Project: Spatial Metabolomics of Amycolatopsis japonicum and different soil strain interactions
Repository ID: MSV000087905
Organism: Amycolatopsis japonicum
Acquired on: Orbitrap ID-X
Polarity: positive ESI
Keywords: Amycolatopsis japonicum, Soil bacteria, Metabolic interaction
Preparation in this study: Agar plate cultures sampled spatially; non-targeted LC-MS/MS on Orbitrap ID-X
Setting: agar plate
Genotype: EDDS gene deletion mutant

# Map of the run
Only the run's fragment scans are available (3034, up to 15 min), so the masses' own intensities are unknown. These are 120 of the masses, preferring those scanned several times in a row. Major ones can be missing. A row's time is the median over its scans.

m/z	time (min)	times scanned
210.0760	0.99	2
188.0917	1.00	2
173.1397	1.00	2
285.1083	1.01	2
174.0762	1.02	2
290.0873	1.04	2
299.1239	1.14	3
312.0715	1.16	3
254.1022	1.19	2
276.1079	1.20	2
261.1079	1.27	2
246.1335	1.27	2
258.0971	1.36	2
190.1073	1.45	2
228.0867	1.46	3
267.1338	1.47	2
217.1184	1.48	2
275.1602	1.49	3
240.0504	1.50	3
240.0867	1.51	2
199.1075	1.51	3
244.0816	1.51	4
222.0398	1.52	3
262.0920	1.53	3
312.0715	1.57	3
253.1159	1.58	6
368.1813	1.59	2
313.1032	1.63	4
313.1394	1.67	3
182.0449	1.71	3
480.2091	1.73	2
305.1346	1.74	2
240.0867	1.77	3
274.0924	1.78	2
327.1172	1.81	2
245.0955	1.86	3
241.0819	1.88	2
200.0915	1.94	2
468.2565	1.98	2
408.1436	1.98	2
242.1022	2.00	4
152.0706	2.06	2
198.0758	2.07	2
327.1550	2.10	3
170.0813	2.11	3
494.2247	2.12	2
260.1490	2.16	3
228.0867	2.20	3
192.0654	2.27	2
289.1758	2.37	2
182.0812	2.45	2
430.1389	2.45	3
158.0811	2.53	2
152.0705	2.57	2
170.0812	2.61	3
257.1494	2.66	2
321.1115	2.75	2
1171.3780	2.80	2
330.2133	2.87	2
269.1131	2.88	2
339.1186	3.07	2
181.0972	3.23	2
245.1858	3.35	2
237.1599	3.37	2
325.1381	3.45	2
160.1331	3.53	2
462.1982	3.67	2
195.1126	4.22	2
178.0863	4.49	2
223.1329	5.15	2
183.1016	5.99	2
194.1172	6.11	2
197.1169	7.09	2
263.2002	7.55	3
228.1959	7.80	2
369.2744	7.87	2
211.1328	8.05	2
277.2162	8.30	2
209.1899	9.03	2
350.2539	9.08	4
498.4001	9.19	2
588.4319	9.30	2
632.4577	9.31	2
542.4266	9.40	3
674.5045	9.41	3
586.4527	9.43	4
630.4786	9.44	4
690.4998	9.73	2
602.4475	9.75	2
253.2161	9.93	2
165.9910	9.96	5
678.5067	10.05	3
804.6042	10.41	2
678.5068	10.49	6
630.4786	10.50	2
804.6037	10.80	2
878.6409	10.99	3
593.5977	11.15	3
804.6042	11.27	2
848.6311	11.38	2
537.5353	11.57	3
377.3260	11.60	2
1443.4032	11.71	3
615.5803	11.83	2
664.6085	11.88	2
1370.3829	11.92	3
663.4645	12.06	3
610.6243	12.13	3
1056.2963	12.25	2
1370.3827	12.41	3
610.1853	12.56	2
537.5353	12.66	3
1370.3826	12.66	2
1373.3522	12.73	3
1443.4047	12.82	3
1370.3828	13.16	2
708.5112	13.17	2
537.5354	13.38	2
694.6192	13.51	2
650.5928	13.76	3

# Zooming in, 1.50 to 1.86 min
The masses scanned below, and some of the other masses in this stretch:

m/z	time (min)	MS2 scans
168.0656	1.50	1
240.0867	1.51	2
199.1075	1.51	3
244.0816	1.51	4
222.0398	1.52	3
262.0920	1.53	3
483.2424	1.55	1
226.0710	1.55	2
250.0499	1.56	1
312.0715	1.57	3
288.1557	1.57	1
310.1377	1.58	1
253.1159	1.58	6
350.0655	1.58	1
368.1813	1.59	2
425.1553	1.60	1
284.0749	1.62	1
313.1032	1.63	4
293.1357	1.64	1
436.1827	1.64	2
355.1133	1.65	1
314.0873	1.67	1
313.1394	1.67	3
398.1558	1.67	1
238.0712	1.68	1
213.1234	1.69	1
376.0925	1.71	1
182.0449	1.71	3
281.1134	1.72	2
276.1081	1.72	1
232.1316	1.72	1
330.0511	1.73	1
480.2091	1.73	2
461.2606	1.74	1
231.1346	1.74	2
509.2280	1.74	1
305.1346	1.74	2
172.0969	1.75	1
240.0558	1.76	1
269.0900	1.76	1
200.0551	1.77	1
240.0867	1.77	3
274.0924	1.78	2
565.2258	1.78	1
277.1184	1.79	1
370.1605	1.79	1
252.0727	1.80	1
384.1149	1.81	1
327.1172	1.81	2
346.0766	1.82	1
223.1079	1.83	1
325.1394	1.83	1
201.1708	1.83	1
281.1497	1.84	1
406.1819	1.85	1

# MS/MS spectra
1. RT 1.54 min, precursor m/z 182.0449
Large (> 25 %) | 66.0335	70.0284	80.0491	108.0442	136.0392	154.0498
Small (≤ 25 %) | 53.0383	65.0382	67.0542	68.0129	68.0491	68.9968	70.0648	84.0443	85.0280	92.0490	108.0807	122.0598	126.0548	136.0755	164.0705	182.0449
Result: Fragments: 154.0498 C7H8NO3+, 108.0442 C6H6NO+. Composition C8H8NO4+; not identified further. (p = 1.00)

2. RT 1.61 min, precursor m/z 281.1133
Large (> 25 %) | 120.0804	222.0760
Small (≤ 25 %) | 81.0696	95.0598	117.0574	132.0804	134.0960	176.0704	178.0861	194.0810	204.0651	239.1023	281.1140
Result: Fragments: 222.0760 C11H12NO4+, 120.0804 C8H10N+. Ion C13H17N2O5+, likely [M+H]+ of C13H16N2O5; structure open. (p = 0.82)

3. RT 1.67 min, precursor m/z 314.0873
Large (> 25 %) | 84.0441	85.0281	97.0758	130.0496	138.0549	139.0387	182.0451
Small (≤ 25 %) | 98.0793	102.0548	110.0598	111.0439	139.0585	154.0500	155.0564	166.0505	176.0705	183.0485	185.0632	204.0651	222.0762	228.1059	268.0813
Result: Ion C13H16NO8+, likely [M+H]+ of C13H15NO8; structure open. (p = 0.71).
Candidates for C13H15NO8 [M+H]+, with the chance of each: 8% COC(=O)C1=CC2OC(C)=NC2C(C(O)C2COC(=O)O2)O1; 4% NC(=O)c1ccc(OC2OC(C(=O)O)C(O)C(O)C2O)cc1; 88% none of these

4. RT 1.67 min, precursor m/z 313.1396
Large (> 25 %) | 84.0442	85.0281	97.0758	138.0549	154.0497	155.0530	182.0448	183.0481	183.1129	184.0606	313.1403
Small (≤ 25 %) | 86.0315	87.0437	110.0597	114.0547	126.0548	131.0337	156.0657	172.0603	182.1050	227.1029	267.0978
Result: Fragments: 184.0606 C8H10NO4+, 182.0448 C8H8NO4+, 154.0497 C7H8NO3+, 138.0549 C7H8NO2+, 97.0758 C5H9N2+, 85.0281 C4H5O2+. Tentative composition C14H21N2O6+. (p = 0.63)

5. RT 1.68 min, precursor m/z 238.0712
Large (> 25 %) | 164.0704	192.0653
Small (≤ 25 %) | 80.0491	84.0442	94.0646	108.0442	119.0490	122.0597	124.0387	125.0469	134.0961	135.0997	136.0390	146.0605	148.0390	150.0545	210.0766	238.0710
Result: Composition C11H12NO5+; not identified further. (p = 1.00)

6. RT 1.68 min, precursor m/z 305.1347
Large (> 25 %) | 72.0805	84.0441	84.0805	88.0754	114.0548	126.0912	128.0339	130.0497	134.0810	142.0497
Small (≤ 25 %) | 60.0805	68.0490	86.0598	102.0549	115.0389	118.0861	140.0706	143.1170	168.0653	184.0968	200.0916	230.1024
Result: Tentative composition C12H21N2O7+. (p = 0.83)

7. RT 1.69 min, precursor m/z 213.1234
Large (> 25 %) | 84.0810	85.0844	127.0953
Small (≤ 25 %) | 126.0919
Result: Fragments: 126.0919 C7H12NO+, 84.0810 C5H10N+. Tentative composition C10H17N2O3+. (p = 0.53)

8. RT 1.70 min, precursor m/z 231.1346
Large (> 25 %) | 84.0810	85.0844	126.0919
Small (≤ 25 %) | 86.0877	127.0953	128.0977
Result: Peaks explained: 126.0919 C7H12NO+, 84.0810 C5H10N+. [M+H]+ of C10H18N2O4, probably N,N'-Diacetyl-lysine, CC(=O)NCCCCC(NC(C)=O)C(=O)O. (p = 0.75).
Candidates for C10H18N2O4 [M+H]+, with the chance of each: 75% N,N'-Diacetyl-lysine, CC(=O)NCCCCC(NC(C)=O)C(=O)O; 25% none of these

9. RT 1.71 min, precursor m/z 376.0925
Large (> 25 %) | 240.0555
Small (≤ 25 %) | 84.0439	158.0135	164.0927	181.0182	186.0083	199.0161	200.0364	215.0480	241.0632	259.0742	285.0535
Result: Probably not a sample metabolite as such: iron adduct ion, FeC13H24N2O7+. (p = 0.52)

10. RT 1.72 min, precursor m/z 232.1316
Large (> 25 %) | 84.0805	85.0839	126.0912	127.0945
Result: Fragments with one fitting formula: 126.0912 C7H12NO+, 84.0805 C5H10N+.

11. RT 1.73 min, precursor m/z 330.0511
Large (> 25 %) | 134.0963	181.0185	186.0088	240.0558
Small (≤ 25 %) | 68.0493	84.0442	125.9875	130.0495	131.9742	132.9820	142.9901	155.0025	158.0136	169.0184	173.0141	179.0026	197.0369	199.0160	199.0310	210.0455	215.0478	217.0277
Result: Fragments with one fitting formula: 130.0495 C5H8NO3+, 84.0442 C4H6NO+, 68.0493 C4H6N+.

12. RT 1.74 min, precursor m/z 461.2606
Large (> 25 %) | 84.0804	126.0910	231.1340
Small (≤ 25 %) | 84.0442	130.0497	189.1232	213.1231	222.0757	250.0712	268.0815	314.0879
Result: Appears at about the same time as scan 8, and together they fit one molecule, C10H18N2O4, as [M+H]+ there and [2M+H]+ here. That would make the ion C20H37N4O8+.

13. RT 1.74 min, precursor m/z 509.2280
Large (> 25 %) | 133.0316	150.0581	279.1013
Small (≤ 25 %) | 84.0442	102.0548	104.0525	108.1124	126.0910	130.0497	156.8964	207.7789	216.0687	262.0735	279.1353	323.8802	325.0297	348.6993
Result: Fragments with one fitting formula: 130.0497 C5H8NO3+, 126.0910 C7H12NO+, 84.0442 C4H6NO+.

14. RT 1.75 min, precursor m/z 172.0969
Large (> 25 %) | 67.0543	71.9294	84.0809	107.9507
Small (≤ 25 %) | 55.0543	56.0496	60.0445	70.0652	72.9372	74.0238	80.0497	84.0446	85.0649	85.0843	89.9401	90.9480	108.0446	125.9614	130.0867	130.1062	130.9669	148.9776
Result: Assigned ions: 130.0867 C6H12NO2+, 85.0649 C5H9O+, 84.0809 C5H10N+, 67.0543 C5H7+. Composition C8H14NO3+; not identified further. (p = 0.99)

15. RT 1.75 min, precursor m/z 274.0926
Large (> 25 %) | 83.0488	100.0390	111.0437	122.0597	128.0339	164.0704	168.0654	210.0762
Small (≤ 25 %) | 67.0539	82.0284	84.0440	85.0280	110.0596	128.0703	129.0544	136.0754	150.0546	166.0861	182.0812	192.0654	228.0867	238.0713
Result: Assigned ions: 210.0762 C10H12NO4+, 128.0339 C5H6NO3+, 122.0597 C7H8NO+, 111.0437 C6H7O2+. Ion C11H16NO7+, likely [M+H]+ of C11H15NO7; structure open. (p = 0.76)

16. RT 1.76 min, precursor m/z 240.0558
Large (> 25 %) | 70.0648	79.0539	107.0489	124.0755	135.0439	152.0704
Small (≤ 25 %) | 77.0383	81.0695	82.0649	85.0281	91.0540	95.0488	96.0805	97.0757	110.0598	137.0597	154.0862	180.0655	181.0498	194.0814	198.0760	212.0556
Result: Probably not a sample metabolite as such: iron adduct ion, FeC9H16N2O2+. This scan alone may not settle the call. (p = 0.87)

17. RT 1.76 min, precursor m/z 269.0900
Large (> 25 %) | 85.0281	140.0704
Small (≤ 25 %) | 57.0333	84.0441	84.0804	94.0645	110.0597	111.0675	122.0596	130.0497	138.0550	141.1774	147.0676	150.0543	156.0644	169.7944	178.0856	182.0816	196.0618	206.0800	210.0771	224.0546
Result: Comes out with scan 8, and together they fit one molecule, C10H18N2O4, as [M+H]+ there and [M+K]+ here. [M+K]+ of C10H18N2O4; best candidate, uncertain: N,N'-Diacetyl-lysine, CC(=O)NCCCCC(NC(C)=O)C(=O)O. Another ion of the same compound would help confirm this. (p = 0.67)

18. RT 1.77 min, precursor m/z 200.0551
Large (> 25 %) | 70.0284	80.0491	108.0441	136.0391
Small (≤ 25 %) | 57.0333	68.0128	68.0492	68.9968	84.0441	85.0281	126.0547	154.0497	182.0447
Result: Fragments: 136.0391 C7H6NO2+, 126.0547 C6H8NO2+, 108.0441 C6H6NO+, 85.0281 C4H5O2+, 80.0491 C5H6N+, 70.0284 C3H4NO+. Ion C8H10NO5+, likely [M+H]+ of C8H9NO5; structure open. (p = 0.96).
Candidates for C8H9NO5 [M+H]+, with the chance of each: 36% Clavulanic acid, O=C(O)C1C(=CCO)OC2CC(=O)N21; 14% 2-[6-(carboxymethyl)-2H-1,4-oxazin-3-yl]acetic acid, O=C(O)CC1=CN=C(CC(=O)O)CO1; 9% 2-(prop-2-ynoylamino)pentanedioic acid, C#CC(=O)NC(CCC(=O)O)C(=O)O; 7% O=CC=C1NC(CCC(=O)O)C(=O)O1; 34% none of these

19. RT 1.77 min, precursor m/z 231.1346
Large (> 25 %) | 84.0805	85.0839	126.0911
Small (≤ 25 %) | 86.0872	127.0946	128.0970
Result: Fragment formulas: 126.0911 C7H12NO+, 84.0805 C5H10N+. [M+H]+ of C10H18N2O4, probably N,N'-Diacetyl-lysine, CC(=O)NCCCCC(NC(C)=O)C(=O)O. (p = 0.75).
Candidates for C10H18N2O4 [M+H]+, with the chance of each: 75% N,N'-Diacetyl-lysine, CC(=O)NCCCCC(NC(C)=O)C(=O)O; 25% none of these

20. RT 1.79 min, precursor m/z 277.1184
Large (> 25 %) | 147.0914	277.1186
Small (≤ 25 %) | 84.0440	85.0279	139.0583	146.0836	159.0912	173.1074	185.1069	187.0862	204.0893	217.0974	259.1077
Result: Peaks explained: 159.0912 C10H11N2+, 147.0914 C9H11N2+. Ion C14H17N2O4+, likely [M+H]+ of C14H16N2O4; structure open. (p = 0.85). Likely class: Carboxylic acids and derivatives.
Candidates for C14H16N2O4 [M+H]+, with the chance of each: 15% Cc1cc2ncn(C(CCC(=O)O)C(=O)O)c2cc1C (in silico); 85% none of these

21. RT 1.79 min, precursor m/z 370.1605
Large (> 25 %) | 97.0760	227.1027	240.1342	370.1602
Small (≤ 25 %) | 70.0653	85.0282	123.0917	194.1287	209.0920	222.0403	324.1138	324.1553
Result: Assigned ions: 324.1553 C15H22N3O5+, 240.1342 C11H18N3O3+, 227.1027 C10H15N2O4+, 194.1287 C10H16N3O+, 97.0760 C5H9N2+, 85.0282 C4H5O2+. Tentative composition C16H24N3O7+. (p = 0.81)

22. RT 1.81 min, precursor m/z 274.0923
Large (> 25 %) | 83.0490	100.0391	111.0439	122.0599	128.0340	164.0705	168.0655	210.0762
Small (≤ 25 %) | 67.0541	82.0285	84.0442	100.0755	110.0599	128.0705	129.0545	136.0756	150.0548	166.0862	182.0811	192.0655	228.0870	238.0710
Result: Fragments: 210.0762 C10H12NO4+, 164.0705 C9H10NO2+, 128.0340 C5H6NO3+, 122.0599 C7H8NO+, 111.0439 C6H7O2+, 83.0490 C5H7O+. Ion C11H16NO7+, likely [M+H]+ of C11H15NO7; structure open. (p = 0.75)

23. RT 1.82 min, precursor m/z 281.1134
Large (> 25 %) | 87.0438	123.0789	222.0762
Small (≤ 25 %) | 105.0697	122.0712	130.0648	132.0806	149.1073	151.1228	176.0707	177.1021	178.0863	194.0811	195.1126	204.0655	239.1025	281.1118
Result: Tentative composition C13H17N2O5+. Another ion of the same compound would help confirm this. (p = 0.55)

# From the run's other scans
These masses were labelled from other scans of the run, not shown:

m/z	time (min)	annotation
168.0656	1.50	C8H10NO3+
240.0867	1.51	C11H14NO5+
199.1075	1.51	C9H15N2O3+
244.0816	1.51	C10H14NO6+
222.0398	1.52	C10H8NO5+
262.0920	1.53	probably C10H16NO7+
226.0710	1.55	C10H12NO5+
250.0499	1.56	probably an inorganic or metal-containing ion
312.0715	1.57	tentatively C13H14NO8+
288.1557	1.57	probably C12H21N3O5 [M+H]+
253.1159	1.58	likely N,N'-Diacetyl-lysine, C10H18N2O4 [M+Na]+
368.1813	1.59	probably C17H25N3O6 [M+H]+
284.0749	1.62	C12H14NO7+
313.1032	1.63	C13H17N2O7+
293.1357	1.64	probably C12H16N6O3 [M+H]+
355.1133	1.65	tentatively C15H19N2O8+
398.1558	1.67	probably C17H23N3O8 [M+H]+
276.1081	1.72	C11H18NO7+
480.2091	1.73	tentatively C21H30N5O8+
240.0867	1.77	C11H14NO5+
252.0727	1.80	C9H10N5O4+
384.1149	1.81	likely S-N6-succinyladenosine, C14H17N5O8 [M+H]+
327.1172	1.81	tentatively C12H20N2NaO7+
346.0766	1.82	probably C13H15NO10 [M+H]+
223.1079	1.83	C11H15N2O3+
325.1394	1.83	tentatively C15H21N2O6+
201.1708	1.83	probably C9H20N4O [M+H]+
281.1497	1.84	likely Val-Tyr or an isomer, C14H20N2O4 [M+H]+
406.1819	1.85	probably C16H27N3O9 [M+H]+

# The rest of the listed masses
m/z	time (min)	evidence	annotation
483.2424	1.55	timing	probably [2M+Na]+ of the molecule that gives 253.1159 (likely N,N'-Diacetyl-lysine)
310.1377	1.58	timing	probably [M+Na]+ of the molecule that gives 288.1557 (C12H21N3O5)
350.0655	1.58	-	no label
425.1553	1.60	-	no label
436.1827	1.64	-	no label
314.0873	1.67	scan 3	probably C13H15NO8 [M+H]+
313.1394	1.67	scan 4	tentatively C14H21N2O6+
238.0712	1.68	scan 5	C11H12NO5+
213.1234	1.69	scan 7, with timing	probably [M+H-H2O]+ of the molecule that gives 231.1346 (likely N,N'-Diacetyl-lysine)
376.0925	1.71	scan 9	probably an iron adduct ion
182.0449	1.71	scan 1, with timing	probably [M+H-H2O]+ of the molecule that gives 200.0551 (C8H9NO5)
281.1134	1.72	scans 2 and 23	probably C13H16N2O5 [M+H]+
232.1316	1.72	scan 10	no label
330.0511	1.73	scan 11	no label
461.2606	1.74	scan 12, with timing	probably [2M+H]+ of the molecule that gives 231.1346 (likely N,N'-Diacetyl-lysine)
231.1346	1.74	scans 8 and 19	likely N,N'-Diacetyl-lysine, C10H18N2O4 [M+H]+
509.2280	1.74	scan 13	no label
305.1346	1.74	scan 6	tentatively C12H21N2O7+
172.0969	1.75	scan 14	C8H14NO3+
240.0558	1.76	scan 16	probably an iron adduct ion
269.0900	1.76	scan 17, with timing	probably [M+K]+ of the molecule that gives 231.1346 (likely N,N'-Diacetyl-lysine)
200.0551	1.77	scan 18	probably C8H9NO5 [M+H]+
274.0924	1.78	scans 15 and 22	probably C11H15NO7 [M+H]+
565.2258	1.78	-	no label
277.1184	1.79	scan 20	probably C14H16N2O4 [M+H]+
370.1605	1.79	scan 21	tentatively C16H24N3O7+

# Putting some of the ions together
- At 1.57 min, 2 masses probably come from one molecule, C12H21N3O5: 288.1557 [M+H]+ and 310.1377 [M+Na]+.
- At 1.58 min, 2 masses probably come from one molecule, likely N,N'-Diacetyl-lysine (C10H18N2O4): 253.1159 [M+Na]+ and 483.2424 [2M+Na]+.
- At 1.74 min, 4 masses probably come from one molecule, likely N,N'-Diacetyl-lysine (C10H18N2O4): 231.1346 [M+H]+, 269.0900 [M+K]+, 213.1234 [M+H-H2O]+ and 461.2606 [2M+H]+.
- At 1.77 min, 2 masses probably come from one molecule, C8H9NO5: 200.0551 [M+H]+ and 182.0449 [M+H-H2O]+.